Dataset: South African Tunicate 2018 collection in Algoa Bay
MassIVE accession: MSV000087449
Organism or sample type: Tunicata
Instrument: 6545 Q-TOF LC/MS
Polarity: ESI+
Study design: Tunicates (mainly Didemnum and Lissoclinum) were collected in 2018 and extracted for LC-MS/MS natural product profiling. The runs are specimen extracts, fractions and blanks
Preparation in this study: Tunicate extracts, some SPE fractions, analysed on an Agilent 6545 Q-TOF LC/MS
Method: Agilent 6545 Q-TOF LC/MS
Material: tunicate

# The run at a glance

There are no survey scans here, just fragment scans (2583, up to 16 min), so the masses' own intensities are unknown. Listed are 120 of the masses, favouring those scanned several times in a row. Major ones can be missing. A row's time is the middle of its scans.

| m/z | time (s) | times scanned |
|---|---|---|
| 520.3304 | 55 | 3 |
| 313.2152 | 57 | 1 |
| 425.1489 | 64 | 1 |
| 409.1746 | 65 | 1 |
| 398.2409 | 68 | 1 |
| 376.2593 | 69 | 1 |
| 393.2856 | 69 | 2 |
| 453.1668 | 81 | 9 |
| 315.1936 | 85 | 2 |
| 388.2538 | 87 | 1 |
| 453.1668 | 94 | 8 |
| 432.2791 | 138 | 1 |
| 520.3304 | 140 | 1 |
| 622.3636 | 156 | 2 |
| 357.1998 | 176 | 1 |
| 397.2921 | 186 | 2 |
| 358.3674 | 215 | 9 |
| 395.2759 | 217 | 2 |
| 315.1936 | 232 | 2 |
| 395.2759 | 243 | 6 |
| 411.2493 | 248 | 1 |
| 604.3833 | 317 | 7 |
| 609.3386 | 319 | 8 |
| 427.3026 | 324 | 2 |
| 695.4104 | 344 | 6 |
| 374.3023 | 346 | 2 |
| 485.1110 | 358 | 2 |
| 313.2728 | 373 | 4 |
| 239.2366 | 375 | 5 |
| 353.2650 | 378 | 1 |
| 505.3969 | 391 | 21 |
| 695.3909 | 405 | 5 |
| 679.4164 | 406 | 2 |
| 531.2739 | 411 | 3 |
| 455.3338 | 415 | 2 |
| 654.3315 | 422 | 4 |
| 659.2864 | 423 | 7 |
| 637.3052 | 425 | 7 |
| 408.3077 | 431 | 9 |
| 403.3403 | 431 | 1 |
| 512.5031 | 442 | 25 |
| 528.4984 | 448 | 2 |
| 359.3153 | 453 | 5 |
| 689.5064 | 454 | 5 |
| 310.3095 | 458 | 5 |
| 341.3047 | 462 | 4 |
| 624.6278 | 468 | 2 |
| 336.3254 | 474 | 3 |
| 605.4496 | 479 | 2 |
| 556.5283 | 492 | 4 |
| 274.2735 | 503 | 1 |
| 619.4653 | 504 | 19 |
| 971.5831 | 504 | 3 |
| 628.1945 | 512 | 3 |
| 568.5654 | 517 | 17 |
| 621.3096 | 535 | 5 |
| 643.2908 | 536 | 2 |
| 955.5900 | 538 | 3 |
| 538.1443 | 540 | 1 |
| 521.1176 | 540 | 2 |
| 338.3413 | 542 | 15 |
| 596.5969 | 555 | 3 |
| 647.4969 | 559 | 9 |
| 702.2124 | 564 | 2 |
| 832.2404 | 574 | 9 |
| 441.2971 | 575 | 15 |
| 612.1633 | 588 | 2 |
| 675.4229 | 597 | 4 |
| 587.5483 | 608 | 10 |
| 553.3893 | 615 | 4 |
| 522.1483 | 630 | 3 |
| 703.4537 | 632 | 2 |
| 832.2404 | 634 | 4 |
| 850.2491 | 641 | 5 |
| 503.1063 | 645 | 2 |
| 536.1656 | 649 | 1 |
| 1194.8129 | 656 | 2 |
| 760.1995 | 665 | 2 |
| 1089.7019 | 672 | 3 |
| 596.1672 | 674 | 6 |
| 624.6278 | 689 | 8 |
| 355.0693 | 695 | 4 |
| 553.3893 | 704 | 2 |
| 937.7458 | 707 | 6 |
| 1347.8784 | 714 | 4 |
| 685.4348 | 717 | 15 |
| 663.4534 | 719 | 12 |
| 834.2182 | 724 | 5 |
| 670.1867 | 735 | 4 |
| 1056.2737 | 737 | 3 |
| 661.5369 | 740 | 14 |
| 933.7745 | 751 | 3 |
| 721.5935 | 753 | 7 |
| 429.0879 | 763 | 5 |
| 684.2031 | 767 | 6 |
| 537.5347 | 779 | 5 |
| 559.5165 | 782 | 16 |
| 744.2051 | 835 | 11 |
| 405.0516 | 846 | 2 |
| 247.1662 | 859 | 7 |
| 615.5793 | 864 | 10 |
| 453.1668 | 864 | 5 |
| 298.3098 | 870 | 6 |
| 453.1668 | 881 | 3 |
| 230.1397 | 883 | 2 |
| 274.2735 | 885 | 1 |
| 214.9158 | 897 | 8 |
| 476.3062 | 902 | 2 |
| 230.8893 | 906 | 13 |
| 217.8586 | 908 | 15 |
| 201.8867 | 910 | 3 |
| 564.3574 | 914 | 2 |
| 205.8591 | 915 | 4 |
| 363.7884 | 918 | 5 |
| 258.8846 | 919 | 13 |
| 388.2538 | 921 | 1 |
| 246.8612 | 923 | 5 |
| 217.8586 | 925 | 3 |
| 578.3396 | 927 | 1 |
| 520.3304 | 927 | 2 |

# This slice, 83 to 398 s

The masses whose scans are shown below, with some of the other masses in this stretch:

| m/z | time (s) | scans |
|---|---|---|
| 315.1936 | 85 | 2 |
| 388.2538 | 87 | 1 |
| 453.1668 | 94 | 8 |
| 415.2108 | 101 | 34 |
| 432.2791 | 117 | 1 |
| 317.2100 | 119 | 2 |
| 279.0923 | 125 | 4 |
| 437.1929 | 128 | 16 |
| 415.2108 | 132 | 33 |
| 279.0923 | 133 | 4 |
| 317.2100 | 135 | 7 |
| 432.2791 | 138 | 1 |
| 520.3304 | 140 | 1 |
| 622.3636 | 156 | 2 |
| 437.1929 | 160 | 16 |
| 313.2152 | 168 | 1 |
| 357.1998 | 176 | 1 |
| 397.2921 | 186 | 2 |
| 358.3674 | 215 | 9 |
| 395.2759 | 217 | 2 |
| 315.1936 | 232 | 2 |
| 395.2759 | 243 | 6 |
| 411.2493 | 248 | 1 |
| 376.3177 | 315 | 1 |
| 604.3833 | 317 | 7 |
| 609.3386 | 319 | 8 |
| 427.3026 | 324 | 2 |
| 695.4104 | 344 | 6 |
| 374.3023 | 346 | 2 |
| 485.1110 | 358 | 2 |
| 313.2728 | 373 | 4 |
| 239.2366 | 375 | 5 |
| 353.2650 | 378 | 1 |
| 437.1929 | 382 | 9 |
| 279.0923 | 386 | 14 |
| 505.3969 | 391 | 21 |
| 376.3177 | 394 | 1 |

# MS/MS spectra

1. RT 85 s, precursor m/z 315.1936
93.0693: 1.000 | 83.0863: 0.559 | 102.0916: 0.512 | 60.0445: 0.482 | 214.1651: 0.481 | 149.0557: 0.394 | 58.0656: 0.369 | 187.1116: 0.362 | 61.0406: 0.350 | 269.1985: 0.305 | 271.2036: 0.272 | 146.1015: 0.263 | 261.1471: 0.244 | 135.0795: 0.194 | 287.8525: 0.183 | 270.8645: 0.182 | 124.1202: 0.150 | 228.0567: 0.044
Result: Neutral losses: CO2 to 271.2036. By mass alone: 102.0916 C5H12NO+, 93.0693 C7H9+, 83.0863 C6H11+, 60.0445 C2H6NO+, 58.0656 C3H8N+.

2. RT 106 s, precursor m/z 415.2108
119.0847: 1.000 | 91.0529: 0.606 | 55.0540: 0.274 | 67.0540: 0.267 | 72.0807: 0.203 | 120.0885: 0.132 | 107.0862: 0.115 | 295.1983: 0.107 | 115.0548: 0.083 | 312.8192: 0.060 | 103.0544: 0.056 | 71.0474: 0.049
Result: Ion formula C24H31O6+; adduct and structure open. Confidence 0.91.
Peak assignments: 55.0540 C4H7+; 67.0540 C5H7+; 103.0544 C8H7+; 107.0862 C8H11+; 115.0548 C9H7+; 119.0847 C9H11+

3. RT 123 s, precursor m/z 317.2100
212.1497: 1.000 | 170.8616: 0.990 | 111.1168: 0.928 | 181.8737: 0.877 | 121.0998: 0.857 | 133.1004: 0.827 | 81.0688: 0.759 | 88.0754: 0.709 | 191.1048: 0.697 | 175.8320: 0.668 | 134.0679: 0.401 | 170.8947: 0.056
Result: Ion formula C20H29O3+; adduct and structure open. This scan alone may not settle the call. Some main peaks are unassigned, so the spectrum may be mixed.

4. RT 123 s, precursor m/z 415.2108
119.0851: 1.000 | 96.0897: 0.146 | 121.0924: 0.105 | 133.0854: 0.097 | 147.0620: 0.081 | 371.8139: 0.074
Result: Tentative composition C24H31O6+. Confidence 0.66.
Peak assignments: 119.0851 C9H11+

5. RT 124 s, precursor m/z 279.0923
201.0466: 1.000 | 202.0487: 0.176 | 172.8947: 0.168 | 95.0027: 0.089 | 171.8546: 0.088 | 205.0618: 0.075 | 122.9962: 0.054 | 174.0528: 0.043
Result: Tentatively Triphenylphosphine oxide, O=P(c1ccccc1)(c1ccccc1)c1ccccc1 (C18H15OP, [M+H]+). Confidence 0.64. Likely class: Benzene and substituted derivatives.
Peak assignments: 201.0466 C12H10OP+
Ranked candidates for C18H15OP [M+H]+: Triphenylphosphine oxide, O=P(c1ccccc1)(c1ccccc1)c1ccccc1 (64%); none of these (36%)

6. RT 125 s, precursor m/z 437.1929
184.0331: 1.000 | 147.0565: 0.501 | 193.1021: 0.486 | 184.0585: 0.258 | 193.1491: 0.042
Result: Tentative composition C24H30NaO6+. This scan alone may not settle the call. Confidence 0.70.
Peak assignments: 193.1021 C15H13+

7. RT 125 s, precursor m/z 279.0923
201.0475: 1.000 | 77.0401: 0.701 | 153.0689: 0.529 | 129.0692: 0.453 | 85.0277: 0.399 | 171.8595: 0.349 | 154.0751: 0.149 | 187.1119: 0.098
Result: Tentative composition C18H16OP+.

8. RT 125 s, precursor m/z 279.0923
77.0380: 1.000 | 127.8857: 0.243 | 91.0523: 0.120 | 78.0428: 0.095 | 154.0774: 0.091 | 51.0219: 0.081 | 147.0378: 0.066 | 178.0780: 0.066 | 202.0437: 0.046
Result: Ion formula C18H16OP+; adduct and structure open. This scan alone may not settle the call.

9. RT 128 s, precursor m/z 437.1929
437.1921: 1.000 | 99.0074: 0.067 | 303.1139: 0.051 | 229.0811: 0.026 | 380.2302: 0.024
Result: Tentatively Eplerenone, COC(=O)C1CC2=CC(=O)CCC2(C)C23OC2CC2(C)C(CCC24CCC(=O)O4)C13 (C24H30O6, [M+Na]+). This scan alone may not settle the call. Confidence 0.52.
Peak assignments: 99.0074 C4H3O3+; 437.1921 C24H30NaO6+ (precursor)
Ranked candidates for C24H30O6 [M+Na]+: Eplerenone, COC(=O)C1CC2=CC(=O)CCC2(C)C23OC2CC2(C)C(CCC24CCC(=O)O4)C13 (52%); none of these (48%)

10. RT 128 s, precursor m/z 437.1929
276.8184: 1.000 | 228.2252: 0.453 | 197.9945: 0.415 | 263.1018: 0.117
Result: Tentative composition C24H30NaO6+. This scan alone may not settle the call. Some main peaks are unassigned, so the spectrum may be mixed.

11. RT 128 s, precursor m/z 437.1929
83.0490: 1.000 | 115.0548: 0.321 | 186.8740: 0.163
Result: Tentative composition C24H30NaO6+. Another ion of the same compound would help confirm this. Confidence 0.54.
Peak assignments: 83.0490 C5H7O+; 115.0548 C9H7+

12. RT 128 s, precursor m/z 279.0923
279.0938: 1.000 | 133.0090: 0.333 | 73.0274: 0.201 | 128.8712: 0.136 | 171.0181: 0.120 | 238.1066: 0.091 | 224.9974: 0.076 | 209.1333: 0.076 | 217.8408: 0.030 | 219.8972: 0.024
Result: Tentative composition C18H16OP+. This scan alone may not settle the call.

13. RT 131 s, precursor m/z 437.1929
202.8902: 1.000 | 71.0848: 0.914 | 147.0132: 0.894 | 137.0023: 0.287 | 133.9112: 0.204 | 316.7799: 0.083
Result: Tentative composition C24H30NaO6+. This scan alone may not settle the call. Some main peaks are unassigned, so the spectrum may be mixed.

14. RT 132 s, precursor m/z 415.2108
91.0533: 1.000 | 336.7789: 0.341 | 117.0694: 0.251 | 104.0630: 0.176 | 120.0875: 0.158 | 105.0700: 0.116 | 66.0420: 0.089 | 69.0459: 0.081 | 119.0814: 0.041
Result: Tentative composition C24H31O6+. Confidence 0.72.
Peak assignments: 91.0533 C7H7+; 105.0700 C8H9+; 117.0694 C9H9+
Ranked candidates for C24H30O6 [M+H]+: ethyl 2-[[4,6-bis(phenylmethoxy)oxan-2-yl]methoxy]acetate, CCOC(=O)COCC1CC(OCc2ccccc2)CC(OCc2ccccc2)O1 (11%); none of these (89%)

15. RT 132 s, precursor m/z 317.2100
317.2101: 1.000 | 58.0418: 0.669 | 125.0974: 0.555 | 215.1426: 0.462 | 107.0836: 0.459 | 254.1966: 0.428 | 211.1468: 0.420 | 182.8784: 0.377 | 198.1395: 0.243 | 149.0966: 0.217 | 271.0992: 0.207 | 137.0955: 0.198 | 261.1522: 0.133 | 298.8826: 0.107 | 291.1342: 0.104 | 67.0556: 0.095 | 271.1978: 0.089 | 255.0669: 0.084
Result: Ion formula C20H29O3+; adduct and structure open. This scan alone may not settle the call.

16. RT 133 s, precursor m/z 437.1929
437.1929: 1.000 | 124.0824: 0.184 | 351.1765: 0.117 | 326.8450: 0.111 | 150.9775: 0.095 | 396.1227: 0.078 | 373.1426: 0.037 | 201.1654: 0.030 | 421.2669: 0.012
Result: Tentative composition C24H30NaO6+. This scan alone may not settle the call.

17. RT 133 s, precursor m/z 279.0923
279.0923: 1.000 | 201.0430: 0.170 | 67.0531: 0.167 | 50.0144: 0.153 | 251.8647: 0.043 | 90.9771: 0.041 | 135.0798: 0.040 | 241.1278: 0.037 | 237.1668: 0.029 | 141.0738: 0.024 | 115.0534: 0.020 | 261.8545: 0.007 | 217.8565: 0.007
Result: Tentative composition C18H16OP+.

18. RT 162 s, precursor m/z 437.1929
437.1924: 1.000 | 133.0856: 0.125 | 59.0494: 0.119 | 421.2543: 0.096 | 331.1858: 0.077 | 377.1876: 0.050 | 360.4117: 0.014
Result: Ion formula C24H30NaO6+; adduct and structure open. Another ion of the same compound would help confirm this. Confidence 0.93.
Peak assignments: 59.0494 C3H7O+; 437.1924 C24H30NaO6+ (precursor)

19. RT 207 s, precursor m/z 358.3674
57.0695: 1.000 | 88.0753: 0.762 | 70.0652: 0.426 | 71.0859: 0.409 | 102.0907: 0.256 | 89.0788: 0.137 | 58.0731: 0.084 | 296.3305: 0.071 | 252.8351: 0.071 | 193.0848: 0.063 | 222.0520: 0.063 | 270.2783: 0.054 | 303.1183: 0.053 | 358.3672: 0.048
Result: Ion formula C22H48NO2+; adduct and structure open. Confidence 1.00.
Peak assignments: 57.0695 C4H9+; 71.0859 C5H11+; 270.2783 C17H36NO+; 296.3305 C20H42N+; 358.3672 C22H48NO2+ (precursor)

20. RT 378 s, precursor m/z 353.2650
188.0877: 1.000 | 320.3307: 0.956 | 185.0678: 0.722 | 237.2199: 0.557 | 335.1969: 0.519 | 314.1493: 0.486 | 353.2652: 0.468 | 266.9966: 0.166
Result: Tentative composition C19H38NaO4+. Another ion of the same compound would help confirm this. Some main peaks are unassigned, so the spectrum may be mixed.

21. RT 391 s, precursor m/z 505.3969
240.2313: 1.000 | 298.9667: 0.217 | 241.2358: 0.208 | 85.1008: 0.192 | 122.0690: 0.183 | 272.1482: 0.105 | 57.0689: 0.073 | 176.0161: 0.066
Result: By mass alone: 85.1008 C6H13+, 57.0689 C4H9+.

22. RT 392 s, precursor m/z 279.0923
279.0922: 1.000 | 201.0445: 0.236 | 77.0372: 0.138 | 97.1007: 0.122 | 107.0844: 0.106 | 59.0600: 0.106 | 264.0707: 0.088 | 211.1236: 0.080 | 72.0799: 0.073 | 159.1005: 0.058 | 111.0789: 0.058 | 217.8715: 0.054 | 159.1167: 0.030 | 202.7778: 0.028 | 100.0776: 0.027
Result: Tentative composition C18H16OP+.

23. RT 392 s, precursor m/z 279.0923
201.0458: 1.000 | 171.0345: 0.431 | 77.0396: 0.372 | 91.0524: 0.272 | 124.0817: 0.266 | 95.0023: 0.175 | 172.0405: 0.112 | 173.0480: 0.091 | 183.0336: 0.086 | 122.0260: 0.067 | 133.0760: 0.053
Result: [M+H]+ of C18H15OP, probably Triphenylphosphine oxide, O=P(c1ccccc1)(c1ccccc1)c1ccccc1.

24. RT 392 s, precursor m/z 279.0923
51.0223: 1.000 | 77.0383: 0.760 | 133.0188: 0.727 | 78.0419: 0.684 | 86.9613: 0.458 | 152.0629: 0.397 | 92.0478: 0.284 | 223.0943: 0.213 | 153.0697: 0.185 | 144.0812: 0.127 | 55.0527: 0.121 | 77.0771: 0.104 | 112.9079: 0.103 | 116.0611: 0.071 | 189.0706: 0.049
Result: Ion formula C18H16OP+; adduct and structure open. This scan alone may not settle the call.

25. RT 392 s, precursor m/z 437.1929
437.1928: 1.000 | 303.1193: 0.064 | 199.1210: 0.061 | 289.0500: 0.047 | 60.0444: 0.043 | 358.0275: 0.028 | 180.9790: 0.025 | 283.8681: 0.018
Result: Tentative composition C24H30NaO6+. This scan alone may not settle the call.

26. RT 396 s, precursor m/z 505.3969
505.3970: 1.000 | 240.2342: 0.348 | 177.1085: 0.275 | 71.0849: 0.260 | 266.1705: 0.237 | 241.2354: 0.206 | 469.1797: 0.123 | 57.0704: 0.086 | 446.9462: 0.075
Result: By mass alone: 71.0849 C5H11+, 57.0704 C4H9+.

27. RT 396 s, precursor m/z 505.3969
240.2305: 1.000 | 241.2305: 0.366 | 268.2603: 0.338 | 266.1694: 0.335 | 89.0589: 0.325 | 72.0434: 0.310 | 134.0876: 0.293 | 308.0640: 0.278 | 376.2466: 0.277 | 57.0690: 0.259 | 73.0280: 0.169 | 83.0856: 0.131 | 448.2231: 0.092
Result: By mass alone: 89.0589 C4H9O2+, 83.0856 C6H11+, 73.0280 C3H5O2+, 57.0690 C4H9+.

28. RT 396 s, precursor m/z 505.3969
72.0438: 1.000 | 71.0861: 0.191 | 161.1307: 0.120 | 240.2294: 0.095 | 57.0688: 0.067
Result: By mass alone: 72.0438 C3H6NO+, 71.0861 C5H11+.

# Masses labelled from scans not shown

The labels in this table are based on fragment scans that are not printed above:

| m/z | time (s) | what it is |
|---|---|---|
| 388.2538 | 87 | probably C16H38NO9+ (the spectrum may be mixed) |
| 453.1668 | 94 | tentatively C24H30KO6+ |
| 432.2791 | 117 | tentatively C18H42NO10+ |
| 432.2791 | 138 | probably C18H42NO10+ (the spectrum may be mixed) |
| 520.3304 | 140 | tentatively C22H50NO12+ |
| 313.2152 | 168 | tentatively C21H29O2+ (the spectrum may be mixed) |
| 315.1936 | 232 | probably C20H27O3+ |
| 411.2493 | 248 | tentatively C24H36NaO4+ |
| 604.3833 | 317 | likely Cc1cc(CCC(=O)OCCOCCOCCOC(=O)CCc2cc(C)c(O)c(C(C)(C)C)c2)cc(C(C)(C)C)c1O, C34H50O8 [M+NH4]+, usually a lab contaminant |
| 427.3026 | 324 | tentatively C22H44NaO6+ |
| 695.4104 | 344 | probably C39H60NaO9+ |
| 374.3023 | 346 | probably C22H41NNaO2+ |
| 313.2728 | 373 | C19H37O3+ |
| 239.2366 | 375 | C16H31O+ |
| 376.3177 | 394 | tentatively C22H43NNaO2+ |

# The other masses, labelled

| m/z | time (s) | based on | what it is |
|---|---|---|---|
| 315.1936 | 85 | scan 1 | unassigned |
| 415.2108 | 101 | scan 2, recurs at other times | C24H31O6+ (perhaps background, or a peak's tail) |
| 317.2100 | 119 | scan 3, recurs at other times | probably C20H29O3+ (the spectrum may be mixed) (perhaps background, or a peak's tail) |
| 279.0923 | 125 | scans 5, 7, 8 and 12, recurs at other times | tentatively Triphenylphosphine oxide, C18H15OP [M+H]+, usually a lab contaminant (perhaps background, or a peak's tail) |
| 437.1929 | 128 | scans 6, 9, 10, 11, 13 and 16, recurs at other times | tentatively Eplerenone, C24H30O6 [M+Na]+ (perhaps background, or a peak's tail) |
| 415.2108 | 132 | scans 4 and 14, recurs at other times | tentatively C24H31O6+ (perhaps background, or a peak's tail) |
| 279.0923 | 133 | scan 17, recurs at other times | tentatively C18H16OP+ (perhaps background, or a peak's tail) |
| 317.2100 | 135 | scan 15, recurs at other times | probably C20H29O3+ (perhaps background, or a peak's tail) |
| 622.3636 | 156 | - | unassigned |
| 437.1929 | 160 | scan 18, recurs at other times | probably C24H30NaO6+ (perhaps background, or a peak's tail) |
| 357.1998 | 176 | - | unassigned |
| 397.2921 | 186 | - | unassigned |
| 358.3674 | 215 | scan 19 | C22H48NO2+ |
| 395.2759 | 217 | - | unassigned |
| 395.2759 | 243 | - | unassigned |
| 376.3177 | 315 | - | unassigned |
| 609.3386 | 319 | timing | probably [M+Na]+ of the molecule that gives 604.3833 (C34H50O8), usually a lab contaminant |
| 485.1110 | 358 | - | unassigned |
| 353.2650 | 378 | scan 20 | tentatively C19H38NaO4+ (the spectrum may be mixed) |
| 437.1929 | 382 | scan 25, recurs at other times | tentatively C24H30NaO6+ (perhaps background, or a peak's tail) |
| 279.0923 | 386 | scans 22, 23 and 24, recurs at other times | likely Triphenylphosphine oxide, C18H15OP [M+H]+, usually a lab contaminant (perhaps background, or a peak's tail) |
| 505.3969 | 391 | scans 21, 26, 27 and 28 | unassigned |

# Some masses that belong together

- At 317 s, 2 masses probably come from one molecule, likely Cc1cc(CCC(=O)OCCOCCOCCOC(=O)CCc2cc(C)c(O)c(C(C)(C)C)c2)cc(C(C)(C)C)c1O (C34H50O8), usually a lab contaminant: 604.3833 [M+NH4]+ and 609.3386 [M+Na]+.